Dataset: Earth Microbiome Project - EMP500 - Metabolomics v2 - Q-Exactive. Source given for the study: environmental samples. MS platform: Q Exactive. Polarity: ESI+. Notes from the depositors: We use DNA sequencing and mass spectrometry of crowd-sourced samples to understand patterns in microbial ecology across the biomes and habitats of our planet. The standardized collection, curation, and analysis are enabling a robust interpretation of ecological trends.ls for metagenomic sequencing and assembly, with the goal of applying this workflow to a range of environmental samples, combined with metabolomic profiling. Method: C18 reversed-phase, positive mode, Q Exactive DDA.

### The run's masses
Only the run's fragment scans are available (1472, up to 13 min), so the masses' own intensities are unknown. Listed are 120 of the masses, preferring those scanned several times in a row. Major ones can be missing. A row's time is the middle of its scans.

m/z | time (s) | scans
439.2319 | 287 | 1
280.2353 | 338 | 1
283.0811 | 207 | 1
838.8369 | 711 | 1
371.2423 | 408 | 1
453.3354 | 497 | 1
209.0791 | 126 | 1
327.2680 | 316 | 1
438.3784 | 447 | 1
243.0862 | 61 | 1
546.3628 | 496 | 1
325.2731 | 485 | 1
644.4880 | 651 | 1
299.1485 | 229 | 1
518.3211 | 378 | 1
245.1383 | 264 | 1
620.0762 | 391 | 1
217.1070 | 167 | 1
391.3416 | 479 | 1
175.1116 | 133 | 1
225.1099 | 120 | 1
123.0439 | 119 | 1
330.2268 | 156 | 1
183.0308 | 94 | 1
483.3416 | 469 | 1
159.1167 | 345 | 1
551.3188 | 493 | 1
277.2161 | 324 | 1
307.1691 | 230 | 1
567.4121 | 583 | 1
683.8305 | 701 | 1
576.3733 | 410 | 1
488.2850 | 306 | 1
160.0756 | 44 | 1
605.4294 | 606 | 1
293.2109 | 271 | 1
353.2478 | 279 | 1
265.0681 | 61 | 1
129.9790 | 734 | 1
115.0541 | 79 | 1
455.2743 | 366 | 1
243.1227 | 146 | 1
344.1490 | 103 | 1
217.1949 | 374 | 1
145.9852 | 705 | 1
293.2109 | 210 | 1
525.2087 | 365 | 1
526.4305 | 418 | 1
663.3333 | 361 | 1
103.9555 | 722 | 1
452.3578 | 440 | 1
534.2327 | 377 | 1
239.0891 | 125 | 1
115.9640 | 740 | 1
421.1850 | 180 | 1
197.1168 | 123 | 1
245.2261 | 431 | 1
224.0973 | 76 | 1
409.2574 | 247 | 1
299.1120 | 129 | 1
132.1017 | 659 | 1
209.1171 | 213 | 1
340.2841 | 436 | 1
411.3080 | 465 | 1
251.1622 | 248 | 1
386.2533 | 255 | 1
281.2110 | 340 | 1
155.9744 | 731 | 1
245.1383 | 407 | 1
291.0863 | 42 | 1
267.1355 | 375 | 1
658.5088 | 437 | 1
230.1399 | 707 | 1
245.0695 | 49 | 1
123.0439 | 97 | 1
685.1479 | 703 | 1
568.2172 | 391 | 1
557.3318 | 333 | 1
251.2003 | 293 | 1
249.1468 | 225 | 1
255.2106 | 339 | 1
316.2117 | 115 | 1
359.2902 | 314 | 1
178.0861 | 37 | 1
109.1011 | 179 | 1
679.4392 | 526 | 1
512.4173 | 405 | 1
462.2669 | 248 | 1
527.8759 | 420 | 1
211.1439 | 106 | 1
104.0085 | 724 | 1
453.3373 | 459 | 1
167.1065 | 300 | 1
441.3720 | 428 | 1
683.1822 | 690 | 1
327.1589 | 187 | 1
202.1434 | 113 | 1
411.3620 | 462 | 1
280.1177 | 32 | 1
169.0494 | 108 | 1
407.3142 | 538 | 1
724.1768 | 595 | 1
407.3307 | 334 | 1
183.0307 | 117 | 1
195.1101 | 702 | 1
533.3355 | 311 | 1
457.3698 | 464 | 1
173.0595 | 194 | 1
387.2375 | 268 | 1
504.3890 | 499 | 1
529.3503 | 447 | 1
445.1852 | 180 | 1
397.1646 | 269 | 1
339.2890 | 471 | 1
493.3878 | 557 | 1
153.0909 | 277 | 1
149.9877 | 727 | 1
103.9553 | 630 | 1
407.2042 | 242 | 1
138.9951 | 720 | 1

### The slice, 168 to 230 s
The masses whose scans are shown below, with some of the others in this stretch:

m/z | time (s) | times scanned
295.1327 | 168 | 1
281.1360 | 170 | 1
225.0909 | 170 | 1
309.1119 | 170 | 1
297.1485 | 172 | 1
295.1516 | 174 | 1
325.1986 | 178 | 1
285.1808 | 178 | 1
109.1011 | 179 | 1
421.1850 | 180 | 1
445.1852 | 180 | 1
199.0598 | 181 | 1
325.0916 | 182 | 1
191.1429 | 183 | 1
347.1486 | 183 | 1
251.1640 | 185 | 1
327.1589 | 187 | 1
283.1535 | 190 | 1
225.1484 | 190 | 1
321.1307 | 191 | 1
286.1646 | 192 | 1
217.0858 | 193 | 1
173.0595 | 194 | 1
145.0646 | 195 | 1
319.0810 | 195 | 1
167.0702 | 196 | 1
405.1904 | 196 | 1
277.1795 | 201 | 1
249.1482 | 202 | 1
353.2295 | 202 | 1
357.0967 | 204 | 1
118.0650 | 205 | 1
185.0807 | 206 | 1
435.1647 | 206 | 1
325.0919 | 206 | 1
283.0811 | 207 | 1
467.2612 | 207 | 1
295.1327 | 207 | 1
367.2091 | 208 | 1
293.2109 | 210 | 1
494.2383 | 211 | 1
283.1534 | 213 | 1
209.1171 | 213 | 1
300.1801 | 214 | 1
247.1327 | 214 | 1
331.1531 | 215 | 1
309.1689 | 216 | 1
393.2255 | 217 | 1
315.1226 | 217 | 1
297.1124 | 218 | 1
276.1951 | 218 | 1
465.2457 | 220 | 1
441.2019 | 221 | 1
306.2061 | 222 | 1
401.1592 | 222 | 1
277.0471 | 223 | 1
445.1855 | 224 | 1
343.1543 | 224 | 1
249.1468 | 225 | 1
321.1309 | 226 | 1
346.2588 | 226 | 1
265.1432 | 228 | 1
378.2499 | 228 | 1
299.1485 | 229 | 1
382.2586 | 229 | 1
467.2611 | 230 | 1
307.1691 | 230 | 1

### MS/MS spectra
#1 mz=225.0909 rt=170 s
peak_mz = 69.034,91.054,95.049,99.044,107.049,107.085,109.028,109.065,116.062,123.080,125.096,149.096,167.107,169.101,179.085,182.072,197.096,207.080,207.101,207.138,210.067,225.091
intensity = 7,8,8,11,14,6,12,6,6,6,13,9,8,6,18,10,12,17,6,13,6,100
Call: Composition C15H13O2+; not identified further. Estimated probability 0.99.
Peak assignments:
- m/z 69.034 C4H5O+
- m/z 91.054 C7H7+
- m/z 95.049 C6H7O+
- m/z 99.044 C5H7O2+
- m/z 107.049 C7H7O+
- m/z 109.028 C6H5O2+
- m/z 109.065 C7H9O+
- m/z 116.062 C9H8+•
- m/z 169.101 C13H13+ (C2O2 lost)
- m/z 179.085 C14H11+ (CH2O2 lost)
- m/z 182.072 C13H10O+•
- m/z 197.096 C14H13O+ (CO lost)
- m/z 207.080 C15H11O+ (H2O lost)
- m/z 210.067 C14H10O2+•
- m/z 225.091 C15H13O2+ (precursor)

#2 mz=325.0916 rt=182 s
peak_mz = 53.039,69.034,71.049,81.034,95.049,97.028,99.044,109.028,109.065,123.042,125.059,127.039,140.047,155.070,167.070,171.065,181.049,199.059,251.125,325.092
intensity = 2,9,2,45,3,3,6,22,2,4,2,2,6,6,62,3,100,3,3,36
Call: Composition C15H17O8+; not identified further. Estimated probability 0.98.
Ranked candidates for C15H20O10 [M+H-2H2O]+:
- COc1cc(C(=O)OCC2OC(O)C(O)C(O)C2O)cc(OC)c1O, p=0.28
- other, p=0.72
Peak assignments:
- m/z 69.034 C4H5O+
- m/z 81.034 C5H5O+
- m/z 99.044 C5H7O2+
- m/z 109.028 C6H5O2+
- m/z 155.070 C8H11O3+
- m/z 167.070 C9H11O3+
- m/z 181.049 C9H9O4+
- m/z 325.092 C15H17O8+ (precursor)

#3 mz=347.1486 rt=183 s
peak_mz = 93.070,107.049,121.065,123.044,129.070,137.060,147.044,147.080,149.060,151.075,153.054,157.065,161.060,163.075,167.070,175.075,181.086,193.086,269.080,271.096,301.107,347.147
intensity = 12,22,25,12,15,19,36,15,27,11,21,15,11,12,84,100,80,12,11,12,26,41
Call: Composition C19H23O6+; not identified further. Estimated probability 1.00.
Peak assignments:
- m/z 93.070 C7H9+
- m/z 107.049 C7H7O+
- m/z 121.065 C8H9O+
- m/z 123.044 C7H7O2+
- m/z 129.070 C10H9+
- m/z 137.060 C8H9O2+
- m/z 147.044 C9H7O2+
- m/z 147.080 C10H11O+
- m/z 149.060 C9H9O2+
- m/z 151.075 C9H11O2+
- m/z 153.054 C8H9O3+
- m/z 157.065 C11H9O+
- m/z 161.060 C10H9O2+
- m/z 163.075 C10H11O2+
- m/z 167.070 C9H11O3+
- m/z 175.075 C11H11O2+
- m/z 181.086 C10H13O3+
- m/z 193.086 C11H13O3+
- m/z 269.080 C16H13O4+
- m/z 271.096 C16H15O4+ (C3H8O2 lost)
- m/z 301.107 C17H17O5+ (C2H6O lost)
- m/z 347.147 C19H23O6+ (precursor)

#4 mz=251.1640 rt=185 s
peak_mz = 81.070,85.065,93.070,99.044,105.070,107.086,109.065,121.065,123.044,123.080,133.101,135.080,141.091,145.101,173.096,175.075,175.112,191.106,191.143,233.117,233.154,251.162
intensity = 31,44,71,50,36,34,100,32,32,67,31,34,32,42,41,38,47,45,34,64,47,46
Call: Composition C15H23O3+; not identified further. May be an in-source fragment. Estimated probability 1.00.
Peak assignments:
- m/z 81.070 C6H9+
- m/z 85.065 C5H9O+
- m/z 93.070 C7H9+
- m/z 99.044 C5H7O2+
- m/z 105.070 C8H9+
- m/z 107.086 C8H11+
- m/z 109.065 C7H9O+
- m/z 121.065 C8H9O+
- m/z 123.044 C7H7O2+
- m/z 123.080 C8H11O+
- m/z 133.101 C10H13+
- m/z 135.080 C9H11O+
- m/z 141.091 C8H13O2+
- m/z 145.101 C11H13+
- m/z 173.096 C12H13O+
- m/z 175.112 C12H15O+ (C3H8O2 lost)
- m/z 191.106 C12H15O2+ (C3H8O lost)
- m/z 191.143 C13H19O+ (C2H4O2 lost)
- m/z 233.154 C15H21O2+ (H2O lost)
- m/z 251.162 C15H23O3+ (precursor)

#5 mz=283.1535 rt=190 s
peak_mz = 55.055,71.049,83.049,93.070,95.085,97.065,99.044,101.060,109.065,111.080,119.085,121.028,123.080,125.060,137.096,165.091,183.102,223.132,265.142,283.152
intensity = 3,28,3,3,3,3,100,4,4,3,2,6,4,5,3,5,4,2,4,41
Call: Composition C15H23O5+; not identified further. Estimated probability 0.99.
Peak assignments:
- m/z 71.049 C4H7O+
- m/z 99.044 C5H7O2+
- m/z 101.060 C5H9O2+
- m/z 109.065 C7H9O+
- m/z 121.028 C7H5O2+
- m/z 125.060 C7H9O2+
- m/z 165.091 C10H13O2+
- m/z 283.152 C15H23O5+ (precursor)

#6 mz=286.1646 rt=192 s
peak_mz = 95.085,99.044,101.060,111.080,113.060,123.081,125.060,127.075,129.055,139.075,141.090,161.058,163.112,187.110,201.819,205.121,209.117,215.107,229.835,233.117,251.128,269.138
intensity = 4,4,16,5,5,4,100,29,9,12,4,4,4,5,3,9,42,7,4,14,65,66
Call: C14H24NO5+; most likely C14H20O5 as [M+NH4]+. No structure assigned. Estimated probability 0.99.
Ranked candidates for C14H20O5 [M+NH4]+:
- CC1(C2CCC(C3(C)CCC(=O)O3)O2)CCC(=O)O1, p=0.47
- other, p=0.53
Peak assignments:
- m/z 101.060 C5H9O2+
- m/z 111.080 C7H11O+
- m/z 113.060 C6H9O2+
- m/z 125.060 C7H9O2+
- m/z 127.075 C7H11O2+
- m/z 129.055 C6H9O3+
- m/z 139.075 C8H11O2+
- m/z 141.090 C8H13O2+
- m/z 163.112 C11H15O+
- m/z 205.121 C13H17O2+
- m/z 209.117 C12H17O3+ (C2H7NO2 lost)
- m/z 215.107 C14H15O2+
- m/z 233.117 C14H17O3+ (2 H2O + NH3 lost)
- m/z 251.128 C14H19O4+ (H2O + NH3 lost)
- m/z 269.138 C14H21O5+ (NH3 lost)

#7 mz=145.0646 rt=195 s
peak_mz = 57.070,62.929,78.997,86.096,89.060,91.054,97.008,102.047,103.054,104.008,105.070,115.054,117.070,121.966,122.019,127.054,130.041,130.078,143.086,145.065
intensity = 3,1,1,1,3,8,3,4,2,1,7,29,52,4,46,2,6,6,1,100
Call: Composition C10H9O+; not identified further. Estimated probability 1.00.
Peak assignments:
- m/z 91.054 C7H7+ (C3H2O lost)
- m/z 103.054 C8H7+ (C2H2O lost)
- m/z 115.054 C9H7+ (CH2O lost)
- m/z 117.070 C9H9+ (CO lost)
- m/z 130.041 C9H6O+•
- m/z 145.065 C10H9O+ (precursor)

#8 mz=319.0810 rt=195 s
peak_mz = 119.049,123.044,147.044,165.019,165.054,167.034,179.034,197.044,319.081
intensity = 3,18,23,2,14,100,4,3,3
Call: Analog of 3`,4,4`,5,7-Pentahydroxyflavan (Oc1cc(O)c2c(c1)OC(c1ccc(O)c(O)c1)CC2O); mass difference +27.9949, +CO. That gives C16H14O7 ([M+H]+). Treat the relationship as a lead only.
Peak assignments:
- m/z 119.049 C8H7O+
- m/z 123.044 C7H7O2+
- m/z 147.044 C9H7O2+
- m/z 165.019 C8H5O4+
- m/z 165.054 C9H9O3+
- m/z 167.034 C8H7O4+
- m/z 179.034 C9H7O4+
- m/z 319.081 C16H15O7+ (precursor)

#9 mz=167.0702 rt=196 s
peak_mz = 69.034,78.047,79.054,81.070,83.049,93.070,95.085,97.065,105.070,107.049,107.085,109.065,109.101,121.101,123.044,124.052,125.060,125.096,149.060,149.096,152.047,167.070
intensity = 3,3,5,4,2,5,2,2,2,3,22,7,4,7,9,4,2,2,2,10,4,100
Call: Composition C9H11O3+; not identified further. May be an in-source fragment. Estimated probability 1.00.
Peak assignments:
- m/z 69.034 C4H5O+ (C5H6O2 lost)
- m/z 78.047 C6H6+•
- m/z 79.054 C6H7+ (C3H4O3 lost)
- m/z 81.070 C6H9+ (C3H2O3 lost)
- m/z 83.049 C5H7O+ (C4H4O2 lost)
- m/z 93.070 C7H9+ (C2H2O3 lost)
- m/z 95.085 C7H11+ (C2O3 lost)
- m/z 97.065 C6H9O+ (C3H2O2 lost)
- m/z 105.070 C8H9+ (CH2O3 lost)
- m/z 107.049 C7H7O+ (C2H4O2 lost)
- m/z 109.065 C7H9O+ (C2H2O2 lost)
- m/z 123.044 C7H7O2+ (C2H4O lost)
- m/z 124.052 C7H8O2+•
- m/z 125.060 C7H9O2+ (C2H2O lost)
- m/z 149.060 C9H9O2+ (H2O lost)
- m/z 152.047 C8H8O3+•
- m/z 167.070 C9H11O3+ (precursor)

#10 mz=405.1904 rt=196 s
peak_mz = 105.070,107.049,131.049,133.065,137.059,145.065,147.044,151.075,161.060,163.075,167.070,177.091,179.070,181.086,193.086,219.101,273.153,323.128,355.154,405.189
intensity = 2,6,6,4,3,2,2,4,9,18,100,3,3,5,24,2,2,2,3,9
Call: Composition C22H29O7+; not identified further. Estimated probability 1.00.
Peak assignments:
- m/z 107.049 C7H7O+
- m/z 131.049 C9H7O+
- m/z 161.060 C10H9O2+
- m/z 163.075 C10H11O2+
- m/z 167.070 C9H11O3+
- m/z 181.086 C10H13O3+
- m/z 193.086 C11H13O3+
- m/z 405.189 C22H29O7+ (precursor)

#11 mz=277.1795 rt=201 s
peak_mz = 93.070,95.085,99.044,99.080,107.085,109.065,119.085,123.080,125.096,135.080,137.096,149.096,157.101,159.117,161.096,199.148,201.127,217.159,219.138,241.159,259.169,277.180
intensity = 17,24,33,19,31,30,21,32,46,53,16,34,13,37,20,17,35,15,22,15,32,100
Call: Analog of 7alpha-Hydroxydehydrocostus lactone (C=C1CCC2(O)C(=C)C(=O)OC2C2C(=C)CCC12); mass difference +30.0470, +C2H6. Ion C17H25O3+, neutral C17H24O3. The link is tentative.
Peak assignments:
- m/z 93.070 C7H9+
- m/z 95.085 C7H11+
- m/z 99.044 C5H7O2+
- m/z 99.080 C6H11O+
- m/z 107.085 C8H11+
- m/z 109.065 C7H9O+
- m/z 119.085 C9H11+
- m/z 123.080 C8H11O+
- m/z 125.096 C8H13O+
- m/z 135.080 C9H11O+
- m/z 149.096 C10H13O+
- m/z 157.101 C12H13+
- m/z 159.117 C12H15+
- m/z 201.127 C14H17O+ (C3H8O2 lost)
- m/z 217.159 C15H21O+ (C2H4O2 lost)
- m/z 219.138 C14H19O2+ (C3H6O lost)
- m/z 241.159 C17H21O+ (2 H2O lost)
- m/z 259.169 C17H23O2+ (H2O lost)
- m/z 277.180 C17H25O3+ (precursor)

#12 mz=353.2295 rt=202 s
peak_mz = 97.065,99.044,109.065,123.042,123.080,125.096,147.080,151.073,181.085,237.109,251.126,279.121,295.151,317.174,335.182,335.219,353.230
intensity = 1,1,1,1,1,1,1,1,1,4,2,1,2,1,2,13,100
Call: C18H34NaO5+; most likely C18H34O5 as [M+Na]+. No structure assigned. Estimated probability 0.96.
Peak assignments:
- m/z 97.065 C6H9O+
- m/z 99.044 C5H7O2+
- m/z 109.065 C7H9O+
- m/z 123.042 C5H8NaO2+
- m/z 123.080 C8H11O+
- m/z 125.096 C8H13O+
- m/z 147.080 C10H11O+
- m/z 151.073 C7H12NaO2+
- m/z 237.109 C11H18NaO4+
- m/z 251.126 C12H20NaO4+
- m/z 295.151 C14H24NaO5+ (C4H10 lost)
- m/z 335.219 C18H32NaO4+ (H2O lost)
- m/z 353.230 C18H34NaO5+ (precursor)

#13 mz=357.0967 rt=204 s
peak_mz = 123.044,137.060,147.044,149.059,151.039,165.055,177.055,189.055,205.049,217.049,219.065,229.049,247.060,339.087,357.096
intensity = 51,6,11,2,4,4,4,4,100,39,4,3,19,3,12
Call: C19H17O7+; most likely C19H16O7 as [M+H]+. No structure assigned. Estimated probability 0.96. Likely class: Flavonoids.
Peak assignments:
- m/z 123.044 C7H7O2+
- m/z 137.060 C8H9O2+
- m/z 147.044 C9H7O2+
- m/z 165.055 C9H9O3+
- m/z 205.049 C11H9O4+
- m/z 217.049 C12H9O4+
- m/z 247.060 C13H11O5+
- m/z 357.096 C19H17O7+ (precursor)

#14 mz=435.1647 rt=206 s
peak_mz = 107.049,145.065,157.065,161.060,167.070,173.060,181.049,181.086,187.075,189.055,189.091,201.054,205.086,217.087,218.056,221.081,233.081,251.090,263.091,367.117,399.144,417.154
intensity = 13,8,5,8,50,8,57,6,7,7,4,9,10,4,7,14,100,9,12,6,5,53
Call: C22H27O9+; most likely C22H26O9 as [M+H]+. No structure assigned. Estimated probability 0.99.
Ranked candidates for C22H26O9 [M+H]+:
- Ciwujiatone, COc1cc(C(=O)C2COC(c3cc(OC)c(O)c(OC)c3)C2CO)cc(OC)c1O, p=0.45
- COc1cc(C2OCC3C2COC3(O)c2cc(OC)c(O)c(OC)c2)cc(OC)c1O (in silico), p=0.03
- other, p=0.52
Peak assignments:
- m/z 107.049 C7H7O+
- m/z 145.065 C10H9O+
- m/z 157.065 C11H9O+
- m/z 161.060 C10H9O2+
- m/z 167.070 C9H11O3+
- m/z 173.060 C11H9O2+
- m/z 181.049 C9H9O4+
- m/z 181.086 C10H13O3+
- m/z 187.075 C12H11O2+
- m/z 189.055 C11H9O3+
- m/z 201.054 C12H9O3+
- m/z 205.086 C12H13O3+
- m/z 221.081 C12H13O4+
- m/z 233.081 C13H13O4+
- m/z 263.091 C14H15O5+
- m/z 367.117 C21H19O6+
- m/z 399.144 C22H23O7+ (2 H2O lost)
- m/z 417.154 C22H25O8+ (H2O lost)

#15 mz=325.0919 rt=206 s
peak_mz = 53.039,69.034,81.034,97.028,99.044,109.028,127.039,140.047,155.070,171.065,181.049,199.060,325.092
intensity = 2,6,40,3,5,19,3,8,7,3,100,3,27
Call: Composition C15H17O8+; not identified further. Estimated probability 0.98.
Ranked candidates for C15H20O10 [M+H-2H2O]+:
- COc1cc(C(=O)OCC2OC(O)C(O)C(O)C2O)cc(OC)c1O, p=0.28
- other, p=0.72
Peak assignments:
- m/z 69.034 C4H5O+
- m/z 81.034 C5H5O+
- m/z 99.044 C5H7O2+
- m/z 109.028 C6H5O2+
- m/z 155.070 C8H11O3+
- m/z 181.049 C9H9O4+
- m/z 325.092 C15H17O8+ (precursor)

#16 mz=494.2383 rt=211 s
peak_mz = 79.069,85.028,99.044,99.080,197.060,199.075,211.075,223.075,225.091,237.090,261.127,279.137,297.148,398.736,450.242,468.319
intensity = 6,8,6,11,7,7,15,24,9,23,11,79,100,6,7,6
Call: C25H36NO9+; most likely C25H32O9 as [M+NH4]+. No structure assigned. Estimated probability 0.97.
Peak assignments:
- m/z 85.028 C4H5O2+
- m/z 99.044 C5H7O2+
- m/z 99.080 C6H11O+
- m/z 197.060 C13H9O2+
- m/z 199.075 C13H11O2+
- m/z 211.075 C14H11O2+
- m/z 223.075 C15H11O2+
- m/z 225.091 C15H13O2+
- m/z 237.090 C16H13O2+
- m/z 261.127 C19H17O+
- m/z 297.148 C19H21O3+

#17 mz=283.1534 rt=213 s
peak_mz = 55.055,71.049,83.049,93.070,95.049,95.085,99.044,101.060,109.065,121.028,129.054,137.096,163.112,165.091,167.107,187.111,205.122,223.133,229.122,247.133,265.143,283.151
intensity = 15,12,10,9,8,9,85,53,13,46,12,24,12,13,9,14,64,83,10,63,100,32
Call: Composition C15H23O5+; not identified further. Estimated probability 1.00.
Peak assignments:
- m/z 55.055 C4H7+
- m/z 71.049 C4H7O+
- m/z 83.049 C5H7O+
- m/z 93.070 C7H9+
- m/z 95.049 C6H7O+
- m/z 95.085 C7H11+
- m/z 99.044 C5H7O2+
- m/z 101.060 C5H9O2+
- m/z 109.065 C7H9O+
- m/z 121.028 C7H5O2+
- m/z 129.054 C6H9O3+
- m/z 137.096 C9H13O+
- m/z 163.112 C11H15O+
- m/z 165.091 C10H13O2+
- m/z 167.107 C10H15O2+
- m/z 187.111 C13H15O+
- m/z 205.122 C13H17O2+ (C2H6O3 lost)
- m/z 223.133 C13H19O3+ (C2H4O2 lost)
- m/z 229.122 C15H17O2+ (3 H2O lost)
- m/z 247.133 C15H19O3+ (2 H2O lost)
- m/z 265.143 C15H21O4+ (H2O lost)
- m/z 283.151 C15H23O5+ (precursor)

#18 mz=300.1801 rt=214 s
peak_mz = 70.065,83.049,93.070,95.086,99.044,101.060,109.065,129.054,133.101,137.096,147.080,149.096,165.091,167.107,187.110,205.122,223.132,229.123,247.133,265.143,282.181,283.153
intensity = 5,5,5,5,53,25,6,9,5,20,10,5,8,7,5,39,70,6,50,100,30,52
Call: C15H26NO5+; most likely C15H22O5 as [M+NH4]+. No structure assigned. Estimated probability 0.98.
Ranked candidates for C15H22O5 [M+NH4]+:
- 2,5,8,11,14-Pentadecanepentone, CC(=O)CCC(=O)CCC(=O)CCC(=O)CCC(C)=O, p=0.13
- other, p=0.87
Peak assignments:
- m/z 83.049 C5H7O+
- m/z 93.070 C7H9+
- m/z 95.086 C7H11+
- m/z 99.044 C5H7O2+
- m/z 101.060 C5H9O2+
- m/z 109.065 C7H9O+
- m/z 129.054 C6H9O3+
- m/z 133.101 C10H13+
- m/z 137.096 C9H13O+
- m/z 147.080 C10H11O+
- m/z 149.096 C10H13O+
- m/z 165.091 C10H13O2+
- m/z 167.107 C10H15O2+
- m/z 205.122 C13H17O2+
- m/z 223.132 C13H19O3+ (C2H7NO2 lost)
- m/z 229.123 C15H17O2+
- m/z 247.133 C15H19O3+ (2 H2O + NH3 lost)
- m/z 265.143 C15H21O4+ (H2O + NH3 lost)
- m/z 283.153 C15H23O5+ (NH3 lost)

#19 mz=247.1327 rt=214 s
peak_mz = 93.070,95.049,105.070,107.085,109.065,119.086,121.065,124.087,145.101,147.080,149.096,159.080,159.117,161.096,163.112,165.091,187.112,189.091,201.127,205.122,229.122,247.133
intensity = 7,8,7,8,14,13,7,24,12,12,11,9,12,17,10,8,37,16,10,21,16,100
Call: Appears at about the same time as scan 18, and together they fit one molecule, C15H22O5, as [M+NH4]+ there and [M+H-2H2O]+ here. The ion is then C15H19O3+.
Peak assignments:
- m/z 93.070 C7H9+
- m/z 95.049 C6H7O+
- m/z 105.070 C8H9+
- m/z 107.085 C8H11+
- m/z 109.065 C7H9O+
- m/z 119.086 C9H11+
- m/z 121.065 C8H9O+
- m/z 145.101 C11H13+
- m/z 147.080 C10H11O+
- m/z 149.096 C10H13O+ (C5H6O2 lost)
- m/z 159.080 C11H11O+ (C4H8O2 lost)
- m/z 159.117 C12H15+ (C3H4O3 lost)
- m/z 161.096 C11H13O+ (C4H6O2 lost)
- m/z 163.112 C11H15O+ (C4H4O2 lost)
- m/z 165.091 C10H13O2+ (C5H6O lost)
- m/z 187.112 C13H15O+ (C2H4O2 lost)
- m/z 189.091 C12H13O2+ (C3H6O lost)
- m/z 201.127 C14H17O+ (CH2O2 lost)
- m/z 205.122 C13H17O2+ (C2H2O lost)
- m/z 229.122 C15H17O2+ (H2O lost)
- m/z 247.133 C15H19O3+ (precursor)

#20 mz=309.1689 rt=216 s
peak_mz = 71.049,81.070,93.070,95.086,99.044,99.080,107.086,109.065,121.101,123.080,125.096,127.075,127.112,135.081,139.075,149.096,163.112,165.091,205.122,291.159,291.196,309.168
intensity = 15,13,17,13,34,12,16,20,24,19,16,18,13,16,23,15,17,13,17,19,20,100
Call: Composition C17H25O5+; not identified further. This ion alone may not settle the call. Estimated probability 0.94.
Peak assignments:
- m/z 71.049 C4H7O+
- m/z 81.070 C6H9+
- m/z 93.070 C7H9+
- m/z 95.086 C7H11+
- m/z 99.044 C5H7O2+
- m/z 99.080 C6H11O+
- m/z 107.086 C8H11+
- m/z 109.065 C7H9O+
- m/z 123.080 C8H11O+
- m/z 125.096 C8H13O+
- m/z 127.075 C7H11O2+
- m/z 127.112 C8H15O+
- m/z 135.081 C9H11O+
- m/z 139.075 C8H11O2+
- m/z 149.096 C10H13O+
- m/z 163.112 C11H15O+
- m/z 165.091 C10H13O2+
- m/z 205.122 C13H17O2+
- m/z 291.159 C17H23O4+ (H2O lost)
- m/z 309.168 C17H25O5+ (precursor)

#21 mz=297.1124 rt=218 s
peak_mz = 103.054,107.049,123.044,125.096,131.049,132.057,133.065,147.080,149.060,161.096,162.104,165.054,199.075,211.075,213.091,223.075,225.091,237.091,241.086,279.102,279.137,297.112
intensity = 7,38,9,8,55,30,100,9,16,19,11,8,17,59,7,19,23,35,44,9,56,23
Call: Composition C18H17O4+; not identified further. Estimated probability 1.00.
Peak assignments:
- m/z 103.054 C8H7+
- m/z 107.049 C7H7O+
- m/z 123.044 C7H7O2+
- m/z 131.049 C9H7O+
- m/z 132.057 C9H8O+•
- m/z 133.065 C9H9O+
- m/z 147.080 C10H11O+
- m/z 149.060 C9H9O2+
- m/z 161.096 C11H13O+
- m/z 165.054 C9H9O3+
- m/z 199.075 C13H11O2+ (C5H6O2 lost)
- m/z 211.075 C14H11O2+ (C4H6O2 lost)
- m/z 213.091 C14H13O2+ (C4H4O2 lost)
- m/z 223.075 C15H11O2+ (C3H6O2 lost)
- m/z 225.091 C15H13O2+ (C3H4O2 lost)
- m/z 237.091 C16H13O2+ (C2H4O2 lost)
- m/z 241.086 C15H13O3+ (C3H4O lost)
- m/z 279.102 C18H15O3+ (H2O lost)
- m/z 297.112 C18H17O4+ (precursor)

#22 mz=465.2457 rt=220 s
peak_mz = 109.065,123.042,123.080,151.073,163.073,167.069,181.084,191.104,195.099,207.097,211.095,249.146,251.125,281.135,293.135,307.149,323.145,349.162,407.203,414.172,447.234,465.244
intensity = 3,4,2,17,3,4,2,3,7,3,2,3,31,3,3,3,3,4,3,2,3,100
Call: C23H38NaO8+; most likely C23H38O8 as [M+Na]+. No structure assigned. Estimated probability 0.91.
Peak assignments:
- m/z 109.065 C7H9O+
- m/z 123.042 C5H8NaO2+
- m/z 123.080 C8H11O+
- m/z 151.073 C7H12NaO2+
- m/z 163.073 C8H12NaO2+
- m/z 181.084 C8H14NaO3+
- m/z 191.104 C10H16NaO2+
- m/z 195.099 C9H16NaO3+
- m/z 211.095 C9H16NaO4+
- m/z 249.146 C13H22NaO3+
- m/z 251.125 C12H20NaO4+
- m/z 281.135 C13H22NaO5+
- m/z 293.135 C14H22NaO5+
- m/z 323.145 C15H24NaO6+
- m/z 349.162 C17H26NaO6+
- m/z 407.203 C20H32NaO7+ (C3H6O lost)
- m/z 447.234 C23H36NaO7+ (H2O lost)
- m/z 465.244 C23H38NaO8+ (precursor)

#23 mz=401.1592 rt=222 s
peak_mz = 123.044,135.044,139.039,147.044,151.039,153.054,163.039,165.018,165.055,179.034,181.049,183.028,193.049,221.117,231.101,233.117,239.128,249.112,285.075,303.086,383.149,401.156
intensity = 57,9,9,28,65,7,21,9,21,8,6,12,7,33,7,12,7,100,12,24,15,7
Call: Composition C22H25O7+; not identified further. Estimated probability 0.99.
Peak assignments:
- m/z 123.044 C7H7O2+
- m/z 135.044 C8H7O2+
- m/z 139.039 C7H7O3+
- m/z 147.044 C9H7O2+
- m/z 151.039 C8H7O3+
- m/z 153.054 C8H9O3+
- m/z 163.039 C9H7O3+
- m/z 165.018 C8H5O4+
- m/z 165.055 C9H9O3+
- m/z 179.034 C9H7O4+
- m/z 181.049 C9H9O4+
- m/z 183.028 C8H7O5+
- m/z 193.049 C10H9O4+
- m/z 221.117 C13H17O3+
- m/z 231.101 C14H15O3+
- m/z 233.117 C14H17O3+
- m/z 239.128 C13H19O4+
- m/z 249.112 C14H17O4+
- m/z 285.075 C16H13O5+
- m/z 303.086 C16H15O6+ (C6H10O lost)
- m/z 383.149 C22H23O6+ (H2O lost)
- m/z 401.156 C22H25O7+ (precursor)

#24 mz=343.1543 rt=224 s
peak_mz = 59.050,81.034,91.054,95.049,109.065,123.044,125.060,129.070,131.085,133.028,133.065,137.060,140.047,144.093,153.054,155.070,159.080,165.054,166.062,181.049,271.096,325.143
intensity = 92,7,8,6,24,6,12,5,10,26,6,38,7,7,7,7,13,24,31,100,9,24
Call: Composition C20H23O5+; not identified further. Estimated probability 1.00.
Peak assignments:
- m/z 59.050 C3H7O+
- m/z 81.034 C5H5O+
- m/z 91.054 C7H7+
- m/z 95.049 C6H7O+
- m/z 109.065 C7H9O+
- m/z 123.044 C7H7O2+
- m/z 125.060 C7H9O2+
- m/z 129.070 C10H9+
- m/z 131.085 C10H11+
- m/z 133.028 C8H5O2+
- m/z 133.065 C9H9O+
- m/z 137.060 C8H9O2+
- m/z 153.054 C8H9O3+
- m/z 155.070 C8H11O3+
- m/z 159.080 C11H11O+
- m/z 165.054 C9H9O3+
- m/z 166.062 C9H10O3+•
- m/z 181.049 C9H9O4+
- m/z 271.096 C16H15O4+ (C4H8O lost)
- m/z 325.143 C20H21O4+ (H2O lost)

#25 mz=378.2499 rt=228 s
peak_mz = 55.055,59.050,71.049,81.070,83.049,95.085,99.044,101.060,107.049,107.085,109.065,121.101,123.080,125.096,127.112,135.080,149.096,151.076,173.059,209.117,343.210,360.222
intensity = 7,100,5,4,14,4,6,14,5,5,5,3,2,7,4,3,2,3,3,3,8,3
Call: C18H36NO7+; most likely C18H32O7 as [M+NH4]+. No structure assigned. Estimated probability 0.95.
Peak assignments:
- m/z 55.055 C4H7+
- m/z 59.050 C3H7O+
- m/z 71.049 C4H7O+
- m/z 83.049 C5H7O+
- m/z 99.044 C5H7O2+
- m/z 101.060 C5H9O2+
- m/z 107.049 C7H7O+
- m/z 107.085 C8H11+
- m/z 109.065 C7H9O+
- m/z 125.096 C8H13O+

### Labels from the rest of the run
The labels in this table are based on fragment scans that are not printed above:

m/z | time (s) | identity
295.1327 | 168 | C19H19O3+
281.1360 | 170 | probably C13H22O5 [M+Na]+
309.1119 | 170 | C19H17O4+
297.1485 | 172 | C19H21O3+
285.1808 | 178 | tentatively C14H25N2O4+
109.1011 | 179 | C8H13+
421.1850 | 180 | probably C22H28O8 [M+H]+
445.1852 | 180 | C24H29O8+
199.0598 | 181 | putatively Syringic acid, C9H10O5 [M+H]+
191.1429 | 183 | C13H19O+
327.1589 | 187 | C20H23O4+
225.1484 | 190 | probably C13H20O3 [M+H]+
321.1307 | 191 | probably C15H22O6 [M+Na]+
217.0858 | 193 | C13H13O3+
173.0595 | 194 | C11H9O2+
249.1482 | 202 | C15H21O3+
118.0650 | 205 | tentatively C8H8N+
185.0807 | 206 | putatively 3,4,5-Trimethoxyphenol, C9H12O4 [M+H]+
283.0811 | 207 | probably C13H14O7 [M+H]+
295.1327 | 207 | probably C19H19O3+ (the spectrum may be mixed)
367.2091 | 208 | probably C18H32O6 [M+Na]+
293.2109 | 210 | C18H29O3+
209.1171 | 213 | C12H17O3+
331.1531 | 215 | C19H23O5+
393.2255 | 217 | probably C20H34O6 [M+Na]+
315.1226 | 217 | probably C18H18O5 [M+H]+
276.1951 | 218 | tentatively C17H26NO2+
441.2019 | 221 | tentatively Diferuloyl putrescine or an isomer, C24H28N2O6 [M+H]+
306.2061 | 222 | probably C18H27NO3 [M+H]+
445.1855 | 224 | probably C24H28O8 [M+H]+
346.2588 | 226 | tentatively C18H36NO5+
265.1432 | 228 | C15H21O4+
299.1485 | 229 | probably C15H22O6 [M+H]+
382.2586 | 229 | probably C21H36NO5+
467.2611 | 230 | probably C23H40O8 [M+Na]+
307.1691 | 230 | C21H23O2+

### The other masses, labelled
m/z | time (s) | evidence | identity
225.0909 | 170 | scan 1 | C15H13O2+
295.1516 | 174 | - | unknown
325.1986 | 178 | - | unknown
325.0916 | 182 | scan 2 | C15H17O8+
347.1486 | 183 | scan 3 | C19H23O6+
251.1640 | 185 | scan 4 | C15H23O3+
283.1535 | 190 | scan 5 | C15H23O5+
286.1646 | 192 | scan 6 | probably C14H20O5 [M+NH4]+
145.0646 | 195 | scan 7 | C10H9O+
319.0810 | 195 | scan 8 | probably C16H14O7 [M+H]+
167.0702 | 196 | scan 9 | C9H11O3+
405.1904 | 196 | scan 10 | C22H29O7+
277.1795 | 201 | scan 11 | C17H25O3+
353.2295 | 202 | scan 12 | probably C18H34O5 [M+Na]+
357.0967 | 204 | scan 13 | probably C19H16O7 [M+H]+
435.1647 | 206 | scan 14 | probably C22H26O9 [M+H]+
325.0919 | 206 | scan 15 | C15H17O8+
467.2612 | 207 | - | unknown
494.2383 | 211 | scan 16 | probably C25H32O9 [M+NH4]+
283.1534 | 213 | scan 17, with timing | probably [M+H]+ of the molecule that gives 300.1801 (C15H22O5)
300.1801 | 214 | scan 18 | probably C15H22O5 [M+NH4]+
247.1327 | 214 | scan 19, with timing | probably [M+H-2H2O]+ of the molecule that gives 300.1801 (C15H22O5)
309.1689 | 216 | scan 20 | probably C17H25O5+
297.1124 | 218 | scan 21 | C18H17O4+
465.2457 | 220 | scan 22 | probably C23H38O8 [M+Na]+
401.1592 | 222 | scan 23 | C22H25O7+
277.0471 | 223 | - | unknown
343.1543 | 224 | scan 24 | C20H23O5+
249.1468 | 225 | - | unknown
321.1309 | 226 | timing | probably [M+Na]+ of the molecule that gives 299.1485 (C15H22O6)
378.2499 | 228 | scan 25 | probably C18H32O7 [M+NH4]+

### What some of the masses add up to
- At 214 s, 3 masses probably come from one molecule, C15H22O5: 300.1801 [M+NH4]+, 283.1534 [M+H]+ and 247.1327 [M+H-2H2O]+.
- At 229 s, 2 masses probably come from one molecule, C15H22O6: 299.1485 [M+H]+ and 321.1309 [M+Na]+.